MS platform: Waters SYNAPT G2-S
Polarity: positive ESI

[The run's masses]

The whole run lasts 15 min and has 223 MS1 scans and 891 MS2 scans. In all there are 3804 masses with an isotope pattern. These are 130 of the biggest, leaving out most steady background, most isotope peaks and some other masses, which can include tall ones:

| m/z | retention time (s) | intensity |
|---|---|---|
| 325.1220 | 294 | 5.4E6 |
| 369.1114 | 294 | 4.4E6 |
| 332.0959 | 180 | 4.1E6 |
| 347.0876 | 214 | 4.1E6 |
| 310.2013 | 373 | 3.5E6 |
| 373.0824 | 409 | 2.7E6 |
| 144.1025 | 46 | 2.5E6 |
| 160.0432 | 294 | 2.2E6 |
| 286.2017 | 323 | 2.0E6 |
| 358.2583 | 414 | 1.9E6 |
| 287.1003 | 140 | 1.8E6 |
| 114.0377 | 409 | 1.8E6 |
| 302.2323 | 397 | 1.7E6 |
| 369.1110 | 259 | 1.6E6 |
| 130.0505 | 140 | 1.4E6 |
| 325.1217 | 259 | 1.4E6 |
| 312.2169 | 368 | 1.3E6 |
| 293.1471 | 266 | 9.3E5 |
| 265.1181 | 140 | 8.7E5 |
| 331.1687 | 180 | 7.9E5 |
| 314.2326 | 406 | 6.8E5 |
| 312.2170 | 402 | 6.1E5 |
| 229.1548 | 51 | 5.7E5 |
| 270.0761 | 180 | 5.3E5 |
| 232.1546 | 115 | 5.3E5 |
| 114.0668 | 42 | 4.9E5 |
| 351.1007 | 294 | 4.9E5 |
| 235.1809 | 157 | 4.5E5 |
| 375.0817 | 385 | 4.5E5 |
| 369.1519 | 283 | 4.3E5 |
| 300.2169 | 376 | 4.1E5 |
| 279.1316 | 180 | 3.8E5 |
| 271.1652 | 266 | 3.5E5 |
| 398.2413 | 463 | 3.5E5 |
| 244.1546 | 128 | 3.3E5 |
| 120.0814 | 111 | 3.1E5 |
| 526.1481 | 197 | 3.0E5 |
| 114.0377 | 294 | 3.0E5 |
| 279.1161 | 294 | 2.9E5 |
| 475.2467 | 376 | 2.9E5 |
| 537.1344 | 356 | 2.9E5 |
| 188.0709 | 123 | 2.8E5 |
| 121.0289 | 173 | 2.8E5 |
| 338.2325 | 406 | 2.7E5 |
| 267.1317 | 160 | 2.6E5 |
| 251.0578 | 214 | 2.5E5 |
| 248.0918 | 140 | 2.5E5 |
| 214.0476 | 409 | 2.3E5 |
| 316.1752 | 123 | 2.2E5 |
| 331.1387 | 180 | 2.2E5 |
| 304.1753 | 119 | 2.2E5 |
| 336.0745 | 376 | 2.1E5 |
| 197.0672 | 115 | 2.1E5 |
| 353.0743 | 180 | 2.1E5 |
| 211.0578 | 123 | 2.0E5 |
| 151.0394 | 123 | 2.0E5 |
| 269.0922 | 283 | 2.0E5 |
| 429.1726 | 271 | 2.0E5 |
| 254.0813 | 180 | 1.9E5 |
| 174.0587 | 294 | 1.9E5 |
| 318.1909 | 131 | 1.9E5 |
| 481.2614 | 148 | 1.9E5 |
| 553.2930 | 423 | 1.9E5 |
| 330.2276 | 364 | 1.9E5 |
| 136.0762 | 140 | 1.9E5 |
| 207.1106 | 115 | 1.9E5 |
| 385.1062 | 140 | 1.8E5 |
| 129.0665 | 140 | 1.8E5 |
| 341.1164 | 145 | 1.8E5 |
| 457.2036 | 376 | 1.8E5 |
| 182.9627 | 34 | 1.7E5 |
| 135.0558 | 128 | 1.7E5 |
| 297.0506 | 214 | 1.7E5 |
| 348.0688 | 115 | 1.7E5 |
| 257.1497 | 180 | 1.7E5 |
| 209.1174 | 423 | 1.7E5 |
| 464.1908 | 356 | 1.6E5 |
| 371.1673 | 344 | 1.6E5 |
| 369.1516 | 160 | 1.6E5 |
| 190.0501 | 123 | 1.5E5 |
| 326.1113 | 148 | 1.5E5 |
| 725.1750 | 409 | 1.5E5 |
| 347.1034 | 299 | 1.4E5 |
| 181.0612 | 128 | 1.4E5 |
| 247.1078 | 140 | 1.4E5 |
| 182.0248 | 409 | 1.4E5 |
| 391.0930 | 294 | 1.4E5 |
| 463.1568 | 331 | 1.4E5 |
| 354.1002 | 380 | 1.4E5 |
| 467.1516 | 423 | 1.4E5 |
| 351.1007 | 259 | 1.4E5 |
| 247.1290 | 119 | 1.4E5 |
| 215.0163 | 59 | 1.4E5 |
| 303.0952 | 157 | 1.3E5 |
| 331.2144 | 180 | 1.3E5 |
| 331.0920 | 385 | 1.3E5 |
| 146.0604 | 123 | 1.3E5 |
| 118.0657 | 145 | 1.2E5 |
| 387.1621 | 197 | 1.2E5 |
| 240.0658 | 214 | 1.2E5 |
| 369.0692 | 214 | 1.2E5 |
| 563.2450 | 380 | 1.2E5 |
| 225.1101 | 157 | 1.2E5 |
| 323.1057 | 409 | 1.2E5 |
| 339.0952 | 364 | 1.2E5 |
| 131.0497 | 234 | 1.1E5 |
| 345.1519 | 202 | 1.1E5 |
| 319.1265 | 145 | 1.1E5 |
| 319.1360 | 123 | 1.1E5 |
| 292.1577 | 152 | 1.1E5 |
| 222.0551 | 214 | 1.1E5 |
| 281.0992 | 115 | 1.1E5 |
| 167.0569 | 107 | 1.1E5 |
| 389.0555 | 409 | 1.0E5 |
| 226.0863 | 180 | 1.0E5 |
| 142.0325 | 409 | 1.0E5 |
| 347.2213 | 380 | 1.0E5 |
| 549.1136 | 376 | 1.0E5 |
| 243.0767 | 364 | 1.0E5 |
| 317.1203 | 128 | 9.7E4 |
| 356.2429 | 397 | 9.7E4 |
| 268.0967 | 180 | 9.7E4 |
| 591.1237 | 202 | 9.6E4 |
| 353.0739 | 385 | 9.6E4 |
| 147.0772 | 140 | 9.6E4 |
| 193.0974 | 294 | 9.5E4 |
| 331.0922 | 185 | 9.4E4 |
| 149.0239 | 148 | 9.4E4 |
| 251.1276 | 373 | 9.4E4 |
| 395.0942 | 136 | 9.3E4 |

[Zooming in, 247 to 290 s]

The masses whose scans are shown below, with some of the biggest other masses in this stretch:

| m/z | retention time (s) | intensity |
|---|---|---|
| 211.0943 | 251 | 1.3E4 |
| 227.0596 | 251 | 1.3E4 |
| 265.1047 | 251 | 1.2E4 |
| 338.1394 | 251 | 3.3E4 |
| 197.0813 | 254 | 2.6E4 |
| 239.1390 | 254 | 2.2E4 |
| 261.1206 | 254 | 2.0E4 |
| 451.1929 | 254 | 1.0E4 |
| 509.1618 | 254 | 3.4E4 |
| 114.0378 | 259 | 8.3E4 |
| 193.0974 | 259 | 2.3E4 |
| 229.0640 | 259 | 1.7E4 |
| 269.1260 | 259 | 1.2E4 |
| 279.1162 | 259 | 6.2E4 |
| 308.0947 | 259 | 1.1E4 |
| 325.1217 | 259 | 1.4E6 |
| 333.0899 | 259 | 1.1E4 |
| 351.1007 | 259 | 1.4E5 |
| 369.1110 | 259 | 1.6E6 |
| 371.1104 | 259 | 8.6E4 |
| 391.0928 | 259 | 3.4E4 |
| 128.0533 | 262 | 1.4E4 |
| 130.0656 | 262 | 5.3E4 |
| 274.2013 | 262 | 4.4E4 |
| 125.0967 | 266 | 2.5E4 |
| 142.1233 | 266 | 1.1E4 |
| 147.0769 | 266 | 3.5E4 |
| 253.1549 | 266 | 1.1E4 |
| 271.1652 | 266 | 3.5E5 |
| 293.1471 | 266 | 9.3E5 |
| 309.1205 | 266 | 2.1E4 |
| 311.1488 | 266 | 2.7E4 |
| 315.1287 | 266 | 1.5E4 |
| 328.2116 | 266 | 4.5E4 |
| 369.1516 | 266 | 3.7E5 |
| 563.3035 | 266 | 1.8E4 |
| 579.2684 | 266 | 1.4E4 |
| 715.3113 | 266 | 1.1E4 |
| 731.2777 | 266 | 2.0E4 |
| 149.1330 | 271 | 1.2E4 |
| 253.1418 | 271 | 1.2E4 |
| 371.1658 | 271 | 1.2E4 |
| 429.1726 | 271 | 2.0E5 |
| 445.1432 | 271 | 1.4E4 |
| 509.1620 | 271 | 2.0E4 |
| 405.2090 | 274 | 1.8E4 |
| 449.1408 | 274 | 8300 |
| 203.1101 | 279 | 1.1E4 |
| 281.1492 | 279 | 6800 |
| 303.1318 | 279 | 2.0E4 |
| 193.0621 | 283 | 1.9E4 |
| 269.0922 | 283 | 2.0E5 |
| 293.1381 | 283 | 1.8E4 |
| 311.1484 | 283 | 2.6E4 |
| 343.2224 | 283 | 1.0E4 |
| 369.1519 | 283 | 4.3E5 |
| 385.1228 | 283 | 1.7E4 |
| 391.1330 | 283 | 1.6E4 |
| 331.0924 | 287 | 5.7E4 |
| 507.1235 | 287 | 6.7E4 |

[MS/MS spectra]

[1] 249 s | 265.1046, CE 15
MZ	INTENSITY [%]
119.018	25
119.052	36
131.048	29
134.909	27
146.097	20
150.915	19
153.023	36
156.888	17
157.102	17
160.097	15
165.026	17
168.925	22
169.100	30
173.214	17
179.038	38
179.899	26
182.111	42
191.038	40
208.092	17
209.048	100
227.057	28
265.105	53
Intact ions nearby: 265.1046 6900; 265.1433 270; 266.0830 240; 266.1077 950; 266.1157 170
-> By mass alone: 146.097 C10H12N+.

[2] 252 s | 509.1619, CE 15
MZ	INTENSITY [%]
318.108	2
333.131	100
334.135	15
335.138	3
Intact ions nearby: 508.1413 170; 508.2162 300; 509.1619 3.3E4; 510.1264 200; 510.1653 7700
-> Ion formula probably C22H30NaO12+.
Peaks: 333.131: C16H22NaO6+ loss of C6H8O6

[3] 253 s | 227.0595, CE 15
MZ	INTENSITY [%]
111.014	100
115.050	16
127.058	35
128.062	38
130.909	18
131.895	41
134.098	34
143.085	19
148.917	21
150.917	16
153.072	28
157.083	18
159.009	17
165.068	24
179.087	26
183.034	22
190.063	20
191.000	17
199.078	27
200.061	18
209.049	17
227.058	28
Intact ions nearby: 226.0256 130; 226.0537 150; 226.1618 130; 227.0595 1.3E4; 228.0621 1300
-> Ion formula probably C8H11N4O2S+. This scan alone may not settle the call. Much of the strong signal is not assigned to this ion.

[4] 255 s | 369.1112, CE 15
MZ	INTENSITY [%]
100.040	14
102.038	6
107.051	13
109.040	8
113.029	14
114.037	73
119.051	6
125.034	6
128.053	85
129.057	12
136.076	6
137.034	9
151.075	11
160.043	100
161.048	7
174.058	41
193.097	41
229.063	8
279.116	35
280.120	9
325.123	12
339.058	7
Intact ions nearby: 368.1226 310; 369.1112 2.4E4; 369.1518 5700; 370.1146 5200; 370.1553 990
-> Tentatively Penicilloic V Acid, CC1(C)SC(C(NC(=O)COc2ccccc2)C(=O)O)NC1C(=O)O (C16H20N2O6S, [M+H]+). Likely class: Carboxylic acids and derivatives.
Possible structures for C16H20N2O6S [M+H]+ (probability): Penicilloic V Acid, CC1(C)SC(C(NC(=O)COc2ccccc2)C(=O)O)NC1C(=O)O (0.66); other (0.34)
Peaks: 100.040: C4H6NO2+; 102.038: C4H8NS+; 109.040: C5H5N2O+; 114.037: C5H8NS+; 119.051: C8H7O+; 125.034: C5H5N2O2+; 128.053: C6H10NS+; 136.076: C8H10NO+; 137.034: C6H5N2O2+; 151.075: C9H11O2+; 160.043: C6H10NO2S+; 174.058: C7H12NO2S+ loss of C9H9NO4; 193.097: C10H13N2O2+ loss of C6H8O4S; 279.116: C14H19N2O2S+ loss of C2H2O4; 325.123: C15H21N2O4S+ loss of CO2

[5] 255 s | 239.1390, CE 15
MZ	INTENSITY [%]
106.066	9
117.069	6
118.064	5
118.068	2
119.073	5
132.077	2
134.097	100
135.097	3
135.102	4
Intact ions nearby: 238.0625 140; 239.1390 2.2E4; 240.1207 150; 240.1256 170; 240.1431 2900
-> Likely formula C12H18N2O3 ([M+H]+, ion C12H19N2O3+). Likely class: Carboxylic acids and derivatives.
Possible structures for C12H18N2O3 [M+H]+ (probability): CC(=O)NC(CCCCn1cccc1)C(=O)O (in silico) (0.21); other (0.79)
Peaks: 106.066: C7H8N+ loss of C5H11NO3; 117.069: C9H9+ loss of C3H10N2O3; 118.064: C8H8N+ loss of C4H11NO3; 134.097: C9H12N+ loss of C3H7NO3

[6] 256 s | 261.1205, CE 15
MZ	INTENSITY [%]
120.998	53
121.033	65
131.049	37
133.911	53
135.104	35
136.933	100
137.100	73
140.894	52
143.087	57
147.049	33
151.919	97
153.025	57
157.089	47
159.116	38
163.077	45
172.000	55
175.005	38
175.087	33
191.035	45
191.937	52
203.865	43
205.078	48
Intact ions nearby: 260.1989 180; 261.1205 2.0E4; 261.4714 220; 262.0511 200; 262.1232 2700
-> Elutes with scan 5, and together they fit one molecule, C12H18N2O3, as [M+H]+ there and [M+Na]+ here. That would make the ion C12H18N2NaO3+.

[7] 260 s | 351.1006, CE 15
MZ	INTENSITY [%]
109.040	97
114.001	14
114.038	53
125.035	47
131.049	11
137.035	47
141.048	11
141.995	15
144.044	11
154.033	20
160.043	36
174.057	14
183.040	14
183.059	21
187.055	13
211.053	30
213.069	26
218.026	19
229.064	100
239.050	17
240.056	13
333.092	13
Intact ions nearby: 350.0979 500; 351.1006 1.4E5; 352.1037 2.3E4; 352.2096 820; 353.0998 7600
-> Elutes with scan 4, and together they fit one molecule, C16H20N2O6S, as [M+H]+ there and [M+H-H2O]+ here. Without that clue: [M+H]+ of C16H18N2O5S; a weak lead is penicillin v, CC1(C)SC2C(NC(=O)COc3ccccc3)C(=O)N2C1C(=O)O or something close to it. Likely class: Carboxylic acids and derivatives.
Possible structures for C16H18N2O5S [M+H]+ (probability): penicillin v, CC1(C)SC2C(NC(=O)COc3ccccc3)C(=O)N2C1C(=O)O (0.18); CC(C)(S)C(N=Cc1nc(COc2ccccc2)oc1O)C(=O)O (0.06); CC1(C(=O)O)CSC2C(NC(=O)COc3ccccc3)C(=O)N2C1 (0.05); C=C(C)C(C(=O)O)N1C(=O)C(NC(=O)COc2ccccc2)C1S (0.04); CC(=O)N(Oc1ccccc1)C1C(=O)N2CC(C)(C(=O)O)CSC12 (0.03); other (0.64)
Peaks: 109.040: C5H5N2O+; 114.001: C4H4NOS+; 114.038: C5H8NS+; 125.035: C5H5N2O2+; 131.049: C9H7O+; 137.035: C6H5N2O2+; 141.048: C6H9N2S+; 141.995: C5H4NO2S+; 144.044: C9H6NO+; 154.033: C7H8NOS+ loss of C9H11NO4; 160.043: C6H10NO2S+ loss of C10H9NO3; 174.057: C7H12NO2S+ loss of C9H7NO3; 183.040: C7H7N2O4+ loss of C9H12OS; 183.059: C8H11N2OS+ loss of C8H8O4; 211.053: C9H11N2O2S+ loss of C7H8O3; 213.069: C9H13N2O2S+ loss of C7H6O3; 218.026: C11H8NO2S+ loss of C5H11NO3; 229.064: C9H13N2O3S+ loss of C7H6O2; 239.050: C10H11N2O3S+ loss of C6H8O2; 333.092: C16H17N2O4S+ loss of H2O

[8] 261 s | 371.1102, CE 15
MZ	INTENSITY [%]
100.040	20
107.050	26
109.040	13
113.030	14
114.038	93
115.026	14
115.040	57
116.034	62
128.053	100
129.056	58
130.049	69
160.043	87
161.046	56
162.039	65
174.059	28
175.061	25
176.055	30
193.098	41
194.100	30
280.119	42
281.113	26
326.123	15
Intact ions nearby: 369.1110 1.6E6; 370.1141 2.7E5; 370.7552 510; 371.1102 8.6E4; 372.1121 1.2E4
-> By mass alone: 116.034 C4H6NO3+, 100.040 C4H6NO2+.

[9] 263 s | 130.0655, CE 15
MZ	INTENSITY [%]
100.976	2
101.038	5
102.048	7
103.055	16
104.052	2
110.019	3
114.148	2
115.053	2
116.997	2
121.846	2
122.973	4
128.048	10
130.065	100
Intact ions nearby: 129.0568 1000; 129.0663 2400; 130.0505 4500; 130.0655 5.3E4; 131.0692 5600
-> The ion is C9H8N+.

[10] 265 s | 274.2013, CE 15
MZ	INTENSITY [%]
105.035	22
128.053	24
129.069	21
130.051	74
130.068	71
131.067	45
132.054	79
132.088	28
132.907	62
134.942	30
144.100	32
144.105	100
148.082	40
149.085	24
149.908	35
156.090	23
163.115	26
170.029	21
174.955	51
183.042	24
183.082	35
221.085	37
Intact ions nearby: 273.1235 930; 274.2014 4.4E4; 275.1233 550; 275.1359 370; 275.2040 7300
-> No annotation.

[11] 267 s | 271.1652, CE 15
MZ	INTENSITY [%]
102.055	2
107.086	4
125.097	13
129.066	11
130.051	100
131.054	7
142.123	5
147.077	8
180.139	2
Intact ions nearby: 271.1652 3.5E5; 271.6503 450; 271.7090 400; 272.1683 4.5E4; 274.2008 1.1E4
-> Likely formula C13H22N2O4 ([M+H]+, ion C13H23N2O4+). Likely class: Carboxylic acids and derivatives.
Peaks: 125.097: C8H13O+ loss of C5H10N2O3; 129.066: C5H9N2O2+ loss of C8H14O2; 130.051: C5H8NO3+ loss of C8H15NO; 142.123: C8H16NO+ loss of C5H7NO3; 147.077: C5H11N2O3+ loss of C8H12O

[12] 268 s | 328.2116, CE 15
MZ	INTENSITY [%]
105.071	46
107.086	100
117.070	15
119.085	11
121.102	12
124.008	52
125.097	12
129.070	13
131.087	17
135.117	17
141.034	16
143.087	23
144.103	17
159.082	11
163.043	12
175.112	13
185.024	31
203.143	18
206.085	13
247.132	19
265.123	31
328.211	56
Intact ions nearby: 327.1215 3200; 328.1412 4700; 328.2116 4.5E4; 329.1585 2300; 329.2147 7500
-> Ion formula probably C17H30NO5+. This spectrum alone may not be enough to confirm it.
Peaks: 105.071: C8H9+; 107.086: C8H11+; 117.070: C9H9+; 119.085: C9H11+; 121.102: C9H13+; 125.097: C8H13O+; 129.070: C10H9+; 135.117: C10H15+ loss of C7H15NO5; 144.103: C7H14NO2+ loss of C10H16O3; 175.112: C12H15O+; 203.143: C14H19O+; 247.132: C15H19O3+; 328.211: C17H30NO5+ (precursor)

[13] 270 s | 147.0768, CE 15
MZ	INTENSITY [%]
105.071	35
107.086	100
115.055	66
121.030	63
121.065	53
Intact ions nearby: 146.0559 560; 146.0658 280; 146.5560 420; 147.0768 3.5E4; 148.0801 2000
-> Ion formula probably C5H11N2O3+. This scan alone may not settle the call. Much of the strong signal is not assigned to this ion.

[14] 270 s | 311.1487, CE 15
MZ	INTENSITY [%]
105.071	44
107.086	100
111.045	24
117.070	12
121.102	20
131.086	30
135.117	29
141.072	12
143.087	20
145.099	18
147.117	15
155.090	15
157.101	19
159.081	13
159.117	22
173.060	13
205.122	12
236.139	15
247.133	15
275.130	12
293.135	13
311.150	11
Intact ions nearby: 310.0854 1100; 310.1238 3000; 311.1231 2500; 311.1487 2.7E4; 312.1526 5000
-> Likely formula C16H22O6 ([M+H]+, ion C16H23O6+).
Peaks: 105.071: C8H9+; 107.086: C8H11+; 111.045: C6H7O2+; 117.070: C9H9+ loss of C7H14O6; 121.102: C9H13+ loss of C7H10O6; 131.086: C10H11+ loss of C6H12O6; 135.117: C10H15+ loss of C6H8O6; 143.087: C11H11+ loss of C5H12O6; 147.117: C11H15+ loss of C5H8O6; 157.101: C12H13+ loss of C4H10O6; 159.081: C11H11O+ loss of C5H12O5; 159.117: C12H15+ loss of C4H8O6; 205.122: C13H17O2+ loss of C3H6O4; 247.133: C15H19O3+ loss of CH2O2 + H2O; 275.130: C16H19O4+ loss of 2 H2O; 311.150: C16H23O6+ (precursor)

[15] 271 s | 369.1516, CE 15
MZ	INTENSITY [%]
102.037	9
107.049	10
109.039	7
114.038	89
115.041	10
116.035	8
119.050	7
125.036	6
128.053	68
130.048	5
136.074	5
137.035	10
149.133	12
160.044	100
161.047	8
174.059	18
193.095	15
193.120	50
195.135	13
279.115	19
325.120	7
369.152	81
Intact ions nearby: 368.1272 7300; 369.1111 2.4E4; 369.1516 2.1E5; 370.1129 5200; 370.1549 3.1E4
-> Ion formula probably C16H26NaO8+. This scan alone may not settle the call. Much of the strong signal is not assigned to this ion.

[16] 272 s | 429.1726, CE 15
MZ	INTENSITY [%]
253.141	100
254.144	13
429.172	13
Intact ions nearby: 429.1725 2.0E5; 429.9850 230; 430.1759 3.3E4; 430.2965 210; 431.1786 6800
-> The ion is C18H30NaO10+. This scan alone may not settle the call.
Peaks: 253.141: C12H22NaO4+ loss of C6H8O6; 429.172: C18H30NaO10+ (precursor)

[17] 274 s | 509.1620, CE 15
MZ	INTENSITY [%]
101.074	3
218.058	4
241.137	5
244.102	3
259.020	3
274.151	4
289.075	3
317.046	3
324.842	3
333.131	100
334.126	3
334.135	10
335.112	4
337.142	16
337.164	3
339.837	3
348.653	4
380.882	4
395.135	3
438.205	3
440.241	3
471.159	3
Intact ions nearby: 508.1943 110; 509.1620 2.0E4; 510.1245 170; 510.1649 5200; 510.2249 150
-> Ion formula probably C22H30NaO12+. This scan alone may not settle the call.
Peaks: 333.131: C16H22NaO6+ loss of C6H8O6

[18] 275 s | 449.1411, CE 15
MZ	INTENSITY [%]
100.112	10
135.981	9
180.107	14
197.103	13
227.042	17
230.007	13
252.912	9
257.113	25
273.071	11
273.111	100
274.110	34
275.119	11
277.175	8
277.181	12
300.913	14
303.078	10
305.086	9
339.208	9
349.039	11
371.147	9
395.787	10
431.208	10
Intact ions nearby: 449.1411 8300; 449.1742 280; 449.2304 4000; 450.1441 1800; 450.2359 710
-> Precursor loses C6H8O6 to 273.111. By mass alone: 100.112 C6H14N+.

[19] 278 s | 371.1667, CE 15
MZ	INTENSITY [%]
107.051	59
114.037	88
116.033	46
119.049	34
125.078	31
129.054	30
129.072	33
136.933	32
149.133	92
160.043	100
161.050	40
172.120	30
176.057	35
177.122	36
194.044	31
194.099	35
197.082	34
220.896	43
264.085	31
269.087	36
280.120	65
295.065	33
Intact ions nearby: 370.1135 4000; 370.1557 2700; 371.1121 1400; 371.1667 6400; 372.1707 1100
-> By mass alone: 149.133 C11H17+.

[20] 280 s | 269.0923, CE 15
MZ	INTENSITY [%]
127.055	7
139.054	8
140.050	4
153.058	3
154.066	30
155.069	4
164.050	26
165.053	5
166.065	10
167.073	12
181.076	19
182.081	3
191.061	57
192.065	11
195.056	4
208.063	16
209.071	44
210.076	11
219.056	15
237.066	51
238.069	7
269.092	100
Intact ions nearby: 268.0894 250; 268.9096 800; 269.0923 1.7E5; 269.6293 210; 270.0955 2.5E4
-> Likely formula C15H12N2O3 ([M+H]+, ion C15H13N2O3+).
Peaks: 127.055: C10H7+ loss of C5H6N2O3; 139.054: C11H7+ loss of C4H6N2O3; 140.050: C10H6N+ loss of C5H7NO3; 154.066: C11H8N+ loss of C4H5NO3; 166.065: C12H8N+ loss of C3H5NO3; 181.076: C12H9N2+ loss of C3H4O3; 191.061: C13H7N2+ loss of C2H6O3; 195.056: C12H7N2O+ loss of C3H6O2; 209.071: C13H9N2O+ loss of C2H4O2; 237.066: C14H9N2O2+ loss of CH4O; 269.092: C15H13N2O3+ (precursor)

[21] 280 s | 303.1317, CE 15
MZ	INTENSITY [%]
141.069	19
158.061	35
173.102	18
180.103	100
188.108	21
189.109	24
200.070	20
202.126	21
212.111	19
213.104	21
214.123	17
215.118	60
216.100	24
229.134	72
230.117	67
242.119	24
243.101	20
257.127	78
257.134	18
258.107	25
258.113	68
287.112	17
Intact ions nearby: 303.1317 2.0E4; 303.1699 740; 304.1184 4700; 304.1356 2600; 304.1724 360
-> Likely formula C14H20N2O4 ([M+Na]+, ion C14H20N2NaO4+). Likely class: Carboxylic acids and derivatives. This ion alone may not settle the call.
Peaks: 158.061: C10H8NO+; 180.103: C10H14NO2+ loss of C4H6NNaO2; 188.108: C12H14NO+ loss of C2H6NNaO3; 200.070: C12H10NO2+; 213.104: C13H13N2O+; 214.123: C14H16NO+; 215.118: C13H15N2O+; 229.134: C14H17N2O+; 243.101: C13H16NaO3+ loss of CH4N2O; 257.127: C13H18N2NaO2+ loss of CH2O2

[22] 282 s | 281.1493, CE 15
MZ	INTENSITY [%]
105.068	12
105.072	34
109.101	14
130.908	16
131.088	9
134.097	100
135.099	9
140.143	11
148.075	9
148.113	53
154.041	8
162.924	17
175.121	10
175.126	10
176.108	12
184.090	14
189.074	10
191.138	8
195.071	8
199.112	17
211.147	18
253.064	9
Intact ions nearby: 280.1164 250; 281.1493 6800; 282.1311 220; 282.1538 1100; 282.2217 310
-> Elutes with scan 21, and the two masses fit one molecule, C14H20N2O4, as [M+Na]+ there and [M+H]+ here. That would make the ion C14H21N2O4+.
Possible structures for C14H20N2O4 [M+H]+ (probability): CC(=O)NC1C=CC(CCC(NC(C)=O)C(=O)O)C=C1 (0.09); CC(=O)NC(CCCCn1cccc1C(C)=O)C(=O)O (in silico) (0.04); other (0.87)
Peaks: 109.101: C8H13+ loss of C6H8N2O4; 134.097: C9H12N+ loss of C5H9NO4; 140.143: C9H18N+ loss of C5H3NO4; 148.075: C9H10NO+ loss of C5H11NO3; 148.113: C10H14N+ loss of C4H7NO4; 176.108: C11H14NO+ loss of C3H7NO3

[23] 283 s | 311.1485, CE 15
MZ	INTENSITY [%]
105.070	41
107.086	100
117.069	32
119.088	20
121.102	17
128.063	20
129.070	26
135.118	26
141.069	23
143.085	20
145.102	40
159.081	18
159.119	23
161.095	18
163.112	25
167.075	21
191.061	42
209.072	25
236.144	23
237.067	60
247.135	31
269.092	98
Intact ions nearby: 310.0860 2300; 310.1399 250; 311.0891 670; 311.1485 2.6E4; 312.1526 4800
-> Ion formula probably C16H23O6+.
Peaks: 105.070: C8H9+; 107.086: C8H11+; 117.069: C9H9+ loss of C7H14O6; 121.102: C9H13+ loss of C7H10O6; 129.070: C10H9+ loss of C6H14O6; 135.118: C10H15+ loss of C6H8O6; 141.069: C11H9+; 143.085: C11H11+ loss of C5H12O6; 145.102: C11H13+ loss of C5H10O6; 159.081: C11H11O+ loss of C5H12O5; 161.095: C11H13O+ loss of C5H10O5; 163.112: C11H15O+ loss of C5H8O5; 247.135: C15H19O3+ loss of CH2O2 + H2O

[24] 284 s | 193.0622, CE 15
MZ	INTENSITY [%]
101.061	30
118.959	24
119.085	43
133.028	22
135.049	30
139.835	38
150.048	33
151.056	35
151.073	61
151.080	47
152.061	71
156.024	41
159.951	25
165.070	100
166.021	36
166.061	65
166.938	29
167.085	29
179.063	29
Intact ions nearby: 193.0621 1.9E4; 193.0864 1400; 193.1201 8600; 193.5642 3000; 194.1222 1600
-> Likely multiply charged ion. This ion alone may not settle the call.

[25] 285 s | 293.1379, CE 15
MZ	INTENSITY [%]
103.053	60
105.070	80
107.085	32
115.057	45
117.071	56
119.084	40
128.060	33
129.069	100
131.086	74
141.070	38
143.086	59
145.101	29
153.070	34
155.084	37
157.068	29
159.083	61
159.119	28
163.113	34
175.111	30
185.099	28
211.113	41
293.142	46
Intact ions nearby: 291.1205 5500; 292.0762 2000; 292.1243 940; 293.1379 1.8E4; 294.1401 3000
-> Ion formula probably C16H21O5+.
Peaks: 105.070: C8H9+ loss of C8H12O5; 107.085: C8H11+ loss of C8H10O5; 117.071: C9H9+ loss of C7H12O5; 129.069: C10H9+ loss of C6H12O5; 131.086: C10H11+ loss of C6H10O5; 141.070: C11H9+ loss of C5H12O5; 143.086: C11H11+ loss of C5H10O5; 145.101: C11H13+ loss of C5H8O5; 153.070: C12H9+; 163.113: C11H15O+ loss of C5H6O4; 175.111: C12H15O+ loss of C4H6O4; 211.113: C15H15O+; 293.142: C16H21O5+ (precursor)

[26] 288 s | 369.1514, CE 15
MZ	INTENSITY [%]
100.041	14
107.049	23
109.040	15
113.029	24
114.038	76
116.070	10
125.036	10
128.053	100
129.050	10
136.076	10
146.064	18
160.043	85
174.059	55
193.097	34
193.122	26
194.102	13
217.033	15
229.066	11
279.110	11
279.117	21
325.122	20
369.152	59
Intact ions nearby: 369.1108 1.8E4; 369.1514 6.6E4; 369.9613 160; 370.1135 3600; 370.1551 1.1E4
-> Ion formula probably C16H26NaO8+. This scan alone may not settle the call. Much of the strong signal is not assigned to this ion.

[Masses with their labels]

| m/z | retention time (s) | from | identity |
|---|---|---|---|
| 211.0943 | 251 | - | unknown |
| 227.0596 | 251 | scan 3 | tentatively C8H11N4O2S+ (the spectrum may be mixed) |
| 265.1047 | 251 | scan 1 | unknown |
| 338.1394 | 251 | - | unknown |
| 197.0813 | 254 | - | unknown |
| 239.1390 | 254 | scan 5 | probably C12H18N2O3 [M+H]+ |
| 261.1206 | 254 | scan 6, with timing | probably [M+Na]+ of the molecule that gives 239.1390 (C12H18N2O3) |
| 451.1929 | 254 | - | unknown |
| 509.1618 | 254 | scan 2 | tentatively C22H30NaO12+ |
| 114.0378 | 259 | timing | probably an in-source fragment of the molecule that gives 369.1110 (tentatively Penicilloic V Acid) |
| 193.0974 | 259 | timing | probably an in-source fragment of the molecule that gives 369.1110 (tentatively Penicilloic V Acid) |
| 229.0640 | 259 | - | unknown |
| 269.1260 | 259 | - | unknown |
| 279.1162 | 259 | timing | probably an in-source fragment of the molecule that gives 369.1110 (tentatively Penicilloic V Acid) |
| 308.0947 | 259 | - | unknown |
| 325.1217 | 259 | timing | probably an in-source fragment of the molecule that gives 369.1110 (tentatively Penicilloic V Acid) |
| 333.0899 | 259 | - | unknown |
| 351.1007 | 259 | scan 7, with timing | tentatively penicillin v or an isomer, C16H18N2O5S [M+H]+, though it may just be [M+H-H2O]+ of the molecule that gives 369.1110 (tentatively Penicilloic V Acid) |
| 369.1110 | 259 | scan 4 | tentatively Penicilloic V Acid, C16H20N2O6S [M+H]+ |
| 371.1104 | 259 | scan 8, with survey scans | probably an isotope peak of 369.1110 |
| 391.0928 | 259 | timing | probably [M+Na]+ of the molecule that gives 369.1110 (tentatively Penicilloic V Acid) |
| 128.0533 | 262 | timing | probably an in-source fragment of the molecule that gives 369.1110 (tentatively Penicilloic V Acid) |
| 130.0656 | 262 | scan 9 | probably C9H8N+ |
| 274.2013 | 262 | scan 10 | unknown |
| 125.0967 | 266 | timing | probably an in-source fragment of the molecule that gives 271.1652 (C13H22N2O4) |
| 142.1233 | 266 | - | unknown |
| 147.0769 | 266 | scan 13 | tentatively C5H11N2O3+ (the spectrum may be mixed) |
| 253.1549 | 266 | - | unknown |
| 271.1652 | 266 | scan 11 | probably C13H22N2O4 [M+H]+ |
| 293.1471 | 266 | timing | probably [M+Na]+ of the molecule that gives 271.1652 (C13H22N2O4) |
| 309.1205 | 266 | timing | probably [M+K]+ of the molecule that gives 271.1652 (C13H22N2O4) |
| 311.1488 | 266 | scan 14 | probably C16H22O6 [M+H]+ |
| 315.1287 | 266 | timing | probably [M+2Na-H]+ of the molecule that gives 271.1652 (C13H22N2O4) |
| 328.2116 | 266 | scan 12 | tentatively C17H30NO5+ |
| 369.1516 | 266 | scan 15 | tentatively C16H26NaO8+ (the spectrum may be mixed) |
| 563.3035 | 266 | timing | probably [2M+Na]+ of the molecule that gives 271.1652 (C13H22N2O4) |
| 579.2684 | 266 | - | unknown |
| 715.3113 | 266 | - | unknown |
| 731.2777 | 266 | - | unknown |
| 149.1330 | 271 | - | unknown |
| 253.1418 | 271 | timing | probably an in-source fragment of the molecule that gives 429.1726 (C18H30NaO10+) |
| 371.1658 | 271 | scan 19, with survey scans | probably an isotope peak of 369.1516 |
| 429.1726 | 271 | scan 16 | probably C18H30NaO10+ |
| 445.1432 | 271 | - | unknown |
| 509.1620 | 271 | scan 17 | tentatively C22H30NaO12+ |
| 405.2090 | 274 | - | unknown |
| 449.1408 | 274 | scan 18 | unknown |
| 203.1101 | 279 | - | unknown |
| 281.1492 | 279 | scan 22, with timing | probably [M+H]+ of the molecule that gives 303.1318 (C14H20N2O4) |
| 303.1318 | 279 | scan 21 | probably C14H20N2O4 [M+Na]+ |
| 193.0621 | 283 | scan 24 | probably a multiply charged ion |
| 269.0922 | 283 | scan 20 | probably C15H12N2O3 [M+H]+ |
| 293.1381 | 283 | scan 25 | tentatively C16H21O5+ |
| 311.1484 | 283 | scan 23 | tentatively C16H23O6+ |
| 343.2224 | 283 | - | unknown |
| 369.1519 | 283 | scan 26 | tentatively C16H26NaO8+ (the spectrum may be mixed), which with 385.1228 and 391.1330 fits [M+Na]+ of C16H26O8 |
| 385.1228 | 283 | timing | probably [M+K]+ of the molecule that gives 369.1519 (tentatively C16H26O8) |
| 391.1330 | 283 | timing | probably [M+2Na-H]+ of the molecule that gives 369.1519 (tentatively C16H26O8) |
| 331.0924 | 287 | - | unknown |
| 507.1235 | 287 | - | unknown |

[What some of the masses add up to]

- At 254 s, 2 masses probably come from one molecule, C12H18N2O3: 239.1390 [M+H]+ and 261.1206 [M+Na]+.
- At 259 s, 7 masses probably come from one molecule, tentatively Penicilloic V Acid (C16H20N2O6S): 369.1110 [M+H]+, 391.0928 [M+Na]+, 114.0378 fragment, 128.0533 fragment, 193.0974 fragment, 279.1162 fragment and 325.1217 fragment.
- At 266 s, 6 masses probably come from one molecule, C13H22N2O4: 271.1652 [M+H]+, 293.1471 [M+Na]+, 309.1205 [M+K]+, 315.1287 [M+2Na-H]+, 563.3035 [2M+Na]+ and 125.0967 fragment.
- At 279 s, 2 masses probably come from one molecule, C14H20N2O4: 303.1318 [M+Na]+ and 281.1492 [M+H]+.
- At 283 s, 3 masses probably come from one molecule, C16H26O8: 369.1519 [M+Na]+, 385.1228 [M+K]+ and 391.1330 [M+2Na-H]+.